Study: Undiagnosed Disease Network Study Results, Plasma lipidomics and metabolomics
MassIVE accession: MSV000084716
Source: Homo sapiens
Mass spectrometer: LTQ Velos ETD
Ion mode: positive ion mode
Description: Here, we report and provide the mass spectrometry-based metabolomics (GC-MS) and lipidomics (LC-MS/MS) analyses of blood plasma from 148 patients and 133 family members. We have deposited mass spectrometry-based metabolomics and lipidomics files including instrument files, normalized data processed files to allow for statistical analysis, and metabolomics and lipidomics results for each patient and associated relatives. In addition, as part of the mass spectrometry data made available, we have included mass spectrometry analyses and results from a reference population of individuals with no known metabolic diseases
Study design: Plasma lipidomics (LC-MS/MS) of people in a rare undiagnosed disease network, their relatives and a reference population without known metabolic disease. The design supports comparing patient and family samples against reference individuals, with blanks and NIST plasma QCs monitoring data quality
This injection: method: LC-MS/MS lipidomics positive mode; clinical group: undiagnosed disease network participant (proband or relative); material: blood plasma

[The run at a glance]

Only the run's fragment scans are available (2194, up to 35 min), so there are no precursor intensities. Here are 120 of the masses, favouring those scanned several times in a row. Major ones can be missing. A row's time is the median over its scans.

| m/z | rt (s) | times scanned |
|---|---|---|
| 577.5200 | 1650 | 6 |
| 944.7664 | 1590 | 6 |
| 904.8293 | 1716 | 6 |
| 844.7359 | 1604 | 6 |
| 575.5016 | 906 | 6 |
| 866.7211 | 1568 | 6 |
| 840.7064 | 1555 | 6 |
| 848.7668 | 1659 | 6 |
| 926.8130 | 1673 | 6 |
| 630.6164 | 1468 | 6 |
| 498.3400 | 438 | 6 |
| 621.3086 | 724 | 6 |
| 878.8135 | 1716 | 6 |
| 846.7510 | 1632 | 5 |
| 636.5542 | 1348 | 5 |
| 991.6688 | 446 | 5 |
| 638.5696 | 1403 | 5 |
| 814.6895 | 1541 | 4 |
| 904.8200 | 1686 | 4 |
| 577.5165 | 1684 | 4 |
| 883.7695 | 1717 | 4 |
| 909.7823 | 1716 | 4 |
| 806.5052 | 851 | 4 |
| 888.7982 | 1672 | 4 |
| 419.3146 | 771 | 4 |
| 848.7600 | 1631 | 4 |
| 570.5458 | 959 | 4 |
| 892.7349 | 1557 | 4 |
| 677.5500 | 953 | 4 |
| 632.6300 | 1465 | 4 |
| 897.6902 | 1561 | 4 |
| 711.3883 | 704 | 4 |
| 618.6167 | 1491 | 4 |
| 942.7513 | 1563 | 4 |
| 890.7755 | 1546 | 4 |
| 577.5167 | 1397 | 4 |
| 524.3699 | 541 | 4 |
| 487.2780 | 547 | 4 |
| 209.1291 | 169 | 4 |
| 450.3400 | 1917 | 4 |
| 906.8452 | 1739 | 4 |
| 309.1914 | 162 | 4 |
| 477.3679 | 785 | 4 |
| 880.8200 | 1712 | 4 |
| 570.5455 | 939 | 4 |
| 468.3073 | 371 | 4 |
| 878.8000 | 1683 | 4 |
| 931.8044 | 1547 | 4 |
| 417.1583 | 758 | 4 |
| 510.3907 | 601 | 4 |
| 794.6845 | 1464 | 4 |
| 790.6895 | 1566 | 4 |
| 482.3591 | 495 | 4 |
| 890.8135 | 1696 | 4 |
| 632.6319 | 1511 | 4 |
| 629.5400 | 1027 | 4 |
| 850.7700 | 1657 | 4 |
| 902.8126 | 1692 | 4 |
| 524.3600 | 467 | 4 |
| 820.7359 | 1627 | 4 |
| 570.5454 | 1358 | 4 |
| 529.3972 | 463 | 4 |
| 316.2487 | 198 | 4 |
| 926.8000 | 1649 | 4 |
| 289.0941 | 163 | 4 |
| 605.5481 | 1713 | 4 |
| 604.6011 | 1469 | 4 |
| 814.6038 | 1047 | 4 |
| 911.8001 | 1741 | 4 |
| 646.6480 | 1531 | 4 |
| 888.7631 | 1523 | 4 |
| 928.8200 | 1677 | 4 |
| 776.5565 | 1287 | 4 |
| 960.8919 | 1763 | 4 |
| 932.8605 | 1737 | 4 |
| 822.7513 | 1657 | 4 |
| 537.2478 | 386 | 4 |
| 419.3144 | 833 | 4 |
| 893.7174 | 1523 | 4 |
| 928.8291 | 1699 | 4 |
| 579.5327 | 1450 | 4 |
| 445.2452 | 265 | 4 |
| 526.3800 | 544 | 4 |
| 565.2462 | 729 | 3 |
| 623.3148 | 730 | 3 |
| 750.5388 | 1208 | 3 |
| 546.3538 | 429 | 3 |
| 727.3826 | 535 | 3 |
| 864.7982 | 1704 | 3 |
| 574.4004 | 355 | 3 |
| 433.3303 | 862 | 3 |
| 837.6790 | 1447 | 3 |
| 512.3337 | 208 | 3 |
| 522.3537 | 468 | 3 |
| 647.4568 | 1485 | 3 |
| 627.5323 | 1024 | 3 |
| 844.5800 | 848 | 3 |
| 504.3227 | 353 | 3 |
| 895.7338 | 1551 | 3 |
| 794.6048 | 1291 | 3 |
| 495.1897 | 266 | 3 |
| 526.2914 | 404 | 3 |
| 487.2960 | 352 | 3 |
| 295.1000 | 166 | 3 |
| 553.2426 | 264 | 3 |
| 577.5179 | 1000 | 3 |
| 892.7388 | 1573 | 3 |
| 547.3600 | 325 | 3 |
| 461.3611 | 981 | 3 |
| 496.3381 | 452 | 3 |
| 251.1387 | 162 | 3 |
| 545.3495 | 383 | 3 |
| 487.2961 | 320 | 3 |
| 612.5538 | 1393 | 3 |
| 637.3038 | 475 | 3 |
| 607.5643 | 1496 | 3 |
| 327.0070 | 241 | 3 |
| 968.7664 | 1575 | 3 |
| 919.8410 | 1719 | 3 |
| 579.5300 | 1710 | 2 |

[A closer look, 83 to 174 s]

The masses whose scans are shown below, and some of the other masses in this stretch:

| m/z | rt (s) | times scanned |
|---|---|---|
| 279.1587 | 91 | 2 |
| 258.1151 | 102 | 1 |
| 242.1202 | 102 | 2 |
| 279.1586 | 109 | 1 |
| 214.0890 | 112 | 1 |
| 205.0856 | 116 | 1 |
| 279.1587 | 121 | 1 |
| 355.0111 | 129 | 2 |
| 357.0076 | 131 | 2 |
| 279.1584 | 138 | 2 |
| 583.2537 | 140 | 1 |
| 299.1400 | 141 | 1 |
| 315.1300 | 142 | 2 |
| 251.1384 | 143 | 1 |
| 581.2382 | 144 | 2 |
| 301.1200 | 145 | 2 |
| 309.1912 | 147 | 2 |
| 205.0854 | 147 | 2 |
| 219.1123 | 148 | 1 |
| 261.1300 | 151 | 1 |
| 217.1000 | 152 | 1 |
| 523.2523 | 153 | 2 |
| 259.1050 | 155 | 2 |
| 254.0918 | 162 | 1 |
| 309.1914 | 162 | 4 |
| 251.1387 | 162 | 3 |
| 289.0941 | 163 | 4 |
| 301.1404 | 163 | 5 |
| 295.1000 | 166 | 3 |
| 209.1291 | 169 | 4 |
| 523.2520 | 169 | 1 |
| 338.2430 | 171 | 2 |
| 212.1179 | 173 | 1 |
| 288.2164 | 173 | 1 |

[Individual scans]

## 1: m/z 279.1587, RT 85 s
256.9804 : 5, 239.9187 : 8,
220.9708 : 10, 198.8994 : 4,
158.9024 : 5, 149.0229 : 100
Tentative composition C16H23O4+. A better scan would help confirm this.
Annotated peaks:
- 149.0229 C8H5O3+
Chance of each structure for C16H22O4 [M+H]+:
- Diisobutyl phthalate, CC(C)COC(=O)c1ccccc1C(=O)OCC(C)C 21%
- Octyl hydrogen phthalate, CCCCCCCCOC(=O)c1ccccc1C(=O)O 5%
- Dibutyl phthalate, CCCCOC(=O)c1ccccc1C(=O)OCCCC 4%
- none of these 70%

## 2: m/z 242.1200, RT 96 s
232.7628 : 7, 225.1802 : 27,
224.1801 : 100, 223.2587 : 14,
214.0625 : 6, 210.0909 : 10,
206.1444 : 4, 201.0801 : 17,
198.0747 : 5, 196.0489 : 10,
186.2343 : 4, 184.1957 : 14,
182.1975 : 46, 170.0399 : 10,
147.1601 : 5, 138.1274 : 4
Tentative composition C12H20NO2S+. A better scan would help confirm this. Much of the strong signal is not assigned to this ion.

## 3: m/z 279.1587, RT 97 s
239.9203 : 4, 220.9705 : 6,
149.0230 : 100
C16H23O4+; most likely C16H22O4 as [M+H]+. No structure assigned. A better scan would help confirm this.
Annotated peaks:
- 149.0230 C8H5O3+
Chance of each structure for C16H22O4 [M+H]+:
- Diisobutyl phthalate, CC(C)COC(=O)c1ccccc1C(=O)OCC(C)C 21%
- Octyl hydrogen phthalate, CCCCCCCCOC(=O)c1ccccc1C(=O)O 5%
- Dibutyl phthalate, CCCCOC(=O)c1ccccc1C(=O)OCCCC 4%
- none of these 70%

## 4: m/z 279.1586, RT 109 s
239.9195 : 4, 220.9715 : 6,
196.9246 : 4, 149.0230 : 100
C16H23O4+; most likely C16H22O4 as [M+H]+. No structure assigned. Likely class: Benzene and substituted derivatives. A better scan would help confirm this.
Annotated peaks:
- 149.0230 C8H5O3+

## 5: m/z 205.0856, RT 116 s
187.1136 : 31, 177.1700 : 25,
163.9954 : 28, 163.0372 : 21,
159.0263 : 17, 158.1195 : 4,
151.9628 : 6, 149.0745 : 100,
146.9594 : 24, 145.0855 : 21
Tentative composition C12H13O3+. A better scan would help confirm this. Much of the strong signal is not assigned to this ion.

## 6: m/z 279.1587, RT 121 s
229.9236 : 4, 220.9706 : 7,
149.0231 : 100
C16H23O4+; most likely C16H22O4 as [M+H]+. No structure assigned. Likely class: Benzene and substituted derivatives. A better scan would help confirm this.
Annotated peaks:
- 149.0231 C8H5O3+
Chance of each structure for C16H22O4 [M+H]+:
- Diisobutyl phthalate, CC(C)COC(=O)c1ccccc1C(=O)OCC(C)C 24%
- Octyl hydrogen phthalate, CCCCCCCCOC(=O)c1ccccc1C(=O)O 6%
- Dibutyl phthalate, CCCCOC(=O)c1ccccc1C(=O)OCCCC 6%
- none of these 64%

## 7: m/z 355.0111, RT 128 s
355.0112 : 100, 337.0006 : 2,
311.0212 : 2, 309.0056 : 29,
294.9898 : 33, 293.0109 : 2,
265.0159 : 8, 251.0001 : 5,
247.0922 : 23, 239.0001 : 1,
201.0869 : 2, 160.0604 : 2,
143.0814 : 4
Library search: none. No formula scored well. Losses from the precursor: CH2O2 to 309.0056, C2H4O2 to 294.9898. Small ions: 143.0814 C6H11N2O2+.

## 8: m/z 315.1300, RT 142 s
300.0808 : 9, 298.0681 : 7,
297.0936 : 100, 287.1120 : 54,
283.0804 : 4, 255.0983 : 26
Tentative composition C15H20N2NaO4+. Another ion of the same compound would help confirm this.

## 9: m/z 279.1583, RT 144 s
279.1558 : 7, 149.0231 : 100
C16H23O4+; most likely C16H22O4 as [M+H]+. No structure assigned. Likely class: Benzene and substituted derivatives.
Annotated peaks:
- 279.1558 precursor
- 149.0231 C8H5O3+
Chance of each structure for C16H22O4 [M+H]+:
- Dibutyl phthalate, CCCCOC(=O)c1ccccc1C(=O)OCCCC 29%
- Diisobutyl phthalate, CC(C)COC(=O)c1ccccc1C(=O)OCC(C)C 7%
- Octyl hydrogen phthalate, CCCCCCCCOC(=O)c1ccccc1C(=O)O 6%
- none of these 58%

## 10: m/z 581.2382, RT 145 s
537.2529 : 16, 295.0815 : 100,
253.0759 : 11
Tentative composition C33H33N4O6+. Likely class: Tetrapyrroles and derivatives. A better scan would help confirm this.
Annotated peaks:
- 295.0815 C15H11N4O3+

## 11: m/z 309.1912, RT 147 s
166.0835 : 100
Tentative composition C15H25N4O3+.

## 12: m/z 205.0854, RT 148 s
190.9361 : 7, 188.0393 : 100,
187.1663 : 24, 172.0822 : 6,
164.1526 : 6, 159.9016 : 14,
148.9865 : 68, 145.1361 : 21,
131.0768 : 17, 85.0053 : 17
Tentative composition C12H13O3+. A better scan would help confirm this. Much of the strong signal is not assigned to this ion.

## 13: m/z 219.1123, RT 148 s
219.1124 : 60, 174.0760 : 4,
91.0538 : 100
C12H15N2O2+; most likely C12H14N2O2 as [M+H]+. No structure assigned.
Annotated peaks:
- 219.1124 precursor
- 91.0538 C7H7+

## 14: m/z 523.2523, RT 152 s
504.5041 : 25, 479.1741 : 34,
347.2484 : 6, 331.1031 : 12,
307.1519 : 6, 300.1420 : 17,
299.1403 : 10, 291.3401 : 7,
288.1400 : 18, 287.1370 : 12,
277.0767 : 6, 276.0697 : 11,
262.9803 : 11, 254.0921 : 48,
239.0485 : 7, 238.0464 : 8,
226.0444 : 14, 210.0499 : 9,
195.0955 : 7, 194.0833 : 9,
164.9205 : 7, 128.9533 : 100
Tentative composition C26H36N4NaO6+. Another ion of the same compound would help confirm this.

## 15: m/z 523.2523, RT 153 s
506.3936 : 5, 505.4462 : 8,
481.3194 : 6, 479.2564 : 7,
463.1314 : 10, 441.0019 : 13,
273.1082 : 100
Likely Lacosamide, COCC(NC(C)=O)C(=O)NCc1ccccc1 (C13H18N2O3, [2M+Na]+). Another ion of the same compound would help confirm this.

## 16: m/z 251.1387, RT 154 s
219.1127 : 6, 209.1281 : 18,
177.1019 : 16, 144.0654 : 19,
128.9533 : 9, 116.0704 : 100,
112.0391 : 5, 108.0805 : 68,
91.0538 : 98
Level 2: Lacosamide | C13H18N2O3 | [M+H]+ | COCC(NC(C)=O)C(=O)NCc1ccccc1. Belongs to Carboxylic acids and derivatives.
Annotated peaks:
- 219.1127 C12H15N2O2+
- 209.1281 C11H17N2O2+
- 177.1019 C10H13N2O+
- 144.0654 C6H10NO3+
- 116.0704 C5H10NO2+
- 112.0391 C5H6NO2+
- 108.0805 C7H10N+
- 91.0538 C7H7+ benzyl/tropylium

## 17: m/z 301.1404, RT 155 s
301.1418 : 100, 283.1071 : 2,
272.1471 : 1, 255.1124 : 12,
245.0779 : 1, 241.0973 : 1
Tentative composition C16H22NaO4+. A better scan would help confirm this.

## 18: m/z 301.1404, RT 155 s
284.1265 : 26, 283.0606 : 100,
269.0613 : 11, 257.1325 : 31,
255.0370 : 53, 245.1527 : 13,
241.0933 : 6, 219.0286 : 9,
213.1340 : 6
Tentative composition C16H22NaO4+. A better scan would help confirm this.

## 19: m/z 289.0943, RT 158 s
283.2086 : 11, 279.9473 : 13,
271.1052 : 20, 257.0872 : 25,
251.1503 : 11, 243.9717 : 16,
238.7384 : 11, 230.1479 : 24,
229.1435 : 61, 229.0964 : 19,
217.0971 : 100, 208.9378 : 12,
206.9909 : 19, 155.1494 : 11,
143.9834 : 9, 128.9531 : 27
Elutes with scan 16, and the two masses fit one molecule, C13H18N2O3, as [M+H]+ there and [M+K]+ here. The ion is then C13H18KN2O3+.

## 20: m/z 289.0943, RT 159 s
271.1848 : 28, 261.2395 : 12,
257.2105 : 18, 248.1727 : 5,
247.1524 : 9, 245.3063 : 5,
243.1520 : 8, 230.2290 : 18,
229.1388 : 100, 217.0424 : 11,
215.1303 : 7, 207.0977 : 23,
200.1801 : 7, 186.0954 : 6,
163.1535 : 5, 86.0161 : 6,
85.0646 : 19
Comes out with scan 16, and together they fit one molecule, C13H18N2O3, as [M+H]+ there and [M+K]+ here. That would make the ion C13H18KN2O3+.

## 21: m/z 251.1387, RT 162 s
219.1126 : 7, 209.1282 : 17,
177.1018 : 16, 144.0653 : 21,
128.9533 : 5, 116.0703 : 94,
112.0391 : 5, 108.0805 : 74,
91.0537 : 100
Putatively Lacosamide (C13H18N2O3, [M+H]+): COCC(NC(C)=O)C(=O)NCc1ccccc1. Compound class: Organic acids and derivatives / Carboxylic acids and derivatives.
Annotated peaks:
- 219.1126 C12H15N2O2+
- 209.1282 C11H17N2O2+
- 177.1018 C10H13N2O+
- 144.0653 C6H10NO3+
- 116.0703 C5H10NO2+
- 112.0391 C5H6NO2+
- 108.0805 C7H10N+
- 91.0537 C7H7+ benzyl/tropylium

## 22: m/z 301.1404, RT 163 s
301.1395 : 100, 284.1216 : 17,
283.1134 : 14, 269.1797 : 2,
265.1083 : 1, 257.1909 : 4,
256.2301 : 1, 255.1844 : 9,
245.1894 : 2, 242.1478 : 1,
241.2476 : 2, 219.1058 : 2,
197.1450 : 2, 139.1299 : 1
Tentative composition C16H22NaO4+. A better scan would help confirm this.

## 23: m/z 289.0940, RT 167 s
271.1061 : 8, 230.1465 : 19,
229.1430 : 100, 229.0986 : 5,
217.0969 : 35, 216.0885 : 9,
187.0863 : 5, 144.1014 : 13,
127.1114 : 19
This mass peaks at the same time as that of scan 16, and together they fit one molecule, C13H18N2O3, as [M+H]+ there and [M+K]+ here. So this ion is probably C13H18KN2O3+.

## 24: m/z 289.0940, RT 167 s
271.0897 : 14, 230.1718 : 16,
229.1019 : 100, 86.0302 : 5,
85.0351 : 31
This mass peaks at the same time as that of scan 16, and together they fit one molecule, C13H18N2O3, as [M+H]+ there and [M+K]+ here. The ion is then C13H18KN2O3+.

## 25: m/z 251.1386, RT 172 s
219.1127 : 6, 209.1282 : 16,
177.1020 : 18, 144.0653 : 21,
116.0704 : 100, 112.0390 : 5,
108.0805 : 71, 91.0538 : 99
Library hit: Lacosamide; C13H18N2O3; [M+H]+; COCC(NC(C)=O)C(=O)NCc1ccccc1. (Organic acids and derivatives / Carboxylic acids and derivatives).
Annotated peaks:
- 219.1127 C12H15N2O2+
- 209.1282 C11H17N2O2+
- 177.1020 C10H13N2O+
- 144.0653 C6H10NO3+
- 116.0704 C5H10NO2+
- 112.0390 C5H6NO2+
- 108.0805 C7H10N+
- 91.0538 C7H7+ benzyl/tropylium

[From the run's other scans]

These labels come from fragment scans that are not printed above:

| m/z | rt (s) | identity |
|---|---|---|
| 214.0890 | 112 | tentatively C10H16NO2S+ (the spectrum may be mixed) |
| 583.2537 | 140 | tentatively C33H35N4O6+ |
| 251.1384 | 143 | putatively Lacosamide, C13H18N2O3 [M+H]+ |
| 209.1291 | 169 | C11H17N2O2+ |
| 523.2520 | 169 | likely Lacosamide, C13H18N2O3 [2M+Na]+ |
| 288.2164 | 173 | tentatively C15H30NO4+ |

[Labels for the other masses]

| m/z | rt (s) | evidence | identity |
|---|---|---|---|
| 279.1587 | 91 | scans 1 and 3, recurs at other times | probably C16H22O4 [M+H]+ (perhaps background, or a peak's tail) |
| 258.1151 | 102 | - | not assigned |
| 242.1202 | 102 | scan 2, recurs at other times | tentatively C12H20NO2S+ (the spectrum may be mixed) (perhaps background, or a peak's tail) |
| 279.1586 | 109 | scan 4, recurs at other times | probably C16H22O4 [M+H]+ (perhaps background, or a peak's tail) |
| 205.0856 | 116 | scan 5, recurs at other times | tentatively C12H13O3+ (the spectrum may be mixed) (perhaps background, or a peak's tail) |
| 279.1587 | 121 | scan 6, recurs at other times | probably C16H22O4 [M+H]+ (perhaps background, or a peak's tail) |
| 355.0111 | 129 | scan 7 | not assigned |
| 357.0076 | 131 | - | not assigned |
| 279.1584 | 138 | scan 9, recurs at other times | probably C16H22O4 [M+H]+ (perhaps background, or a peak's tail) |
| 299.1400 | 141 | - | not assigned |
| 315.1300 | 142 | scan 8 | tentatively C15H20N2NaO4+ |
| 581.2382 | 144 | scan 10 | tentatively C33H33N4O6+ |
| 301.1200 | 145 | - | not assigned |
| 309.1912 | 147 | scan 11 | tentatively C15H25N4O3+ |
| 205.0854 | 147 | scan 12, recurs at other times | tentatively C12H13O3+ (the spectrum may be mixed) (perhaps background, or a peak's tail) |
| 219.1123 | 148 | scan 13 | probably C12H14N2O2 [M+H]+ |
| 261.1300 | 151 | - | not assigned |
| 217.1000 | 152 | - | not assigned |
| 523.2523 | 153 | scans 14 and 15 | likely Lacosamide, C13H18N2O3 [2M+Na]+ |
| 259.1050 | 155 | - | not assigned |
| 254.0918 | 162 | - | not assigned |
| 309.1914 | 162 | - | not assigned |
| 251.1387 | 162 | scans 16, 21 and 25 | putatively Lacosamide, C13H18N2O3 [M+H]+ |
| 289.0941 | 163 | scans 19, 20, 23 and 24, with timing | probably [M+K]+ of the molecule that gives 251.1387 (putatively Lacosamide) |
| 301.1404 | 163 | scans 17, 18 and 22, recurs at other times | tentatively C16H22NaO4+ (perhaps background, or a peak's tail) |
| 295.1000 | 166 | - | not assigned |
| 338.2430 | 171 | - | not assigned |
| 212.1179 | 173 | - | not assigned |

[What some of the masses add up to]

- At 162 s, 2 masses probably come from one molecule, putatively Lacosamide (C13H18N2O3): 251.1387 [M+H]+ and 289.0941 [M+K]+.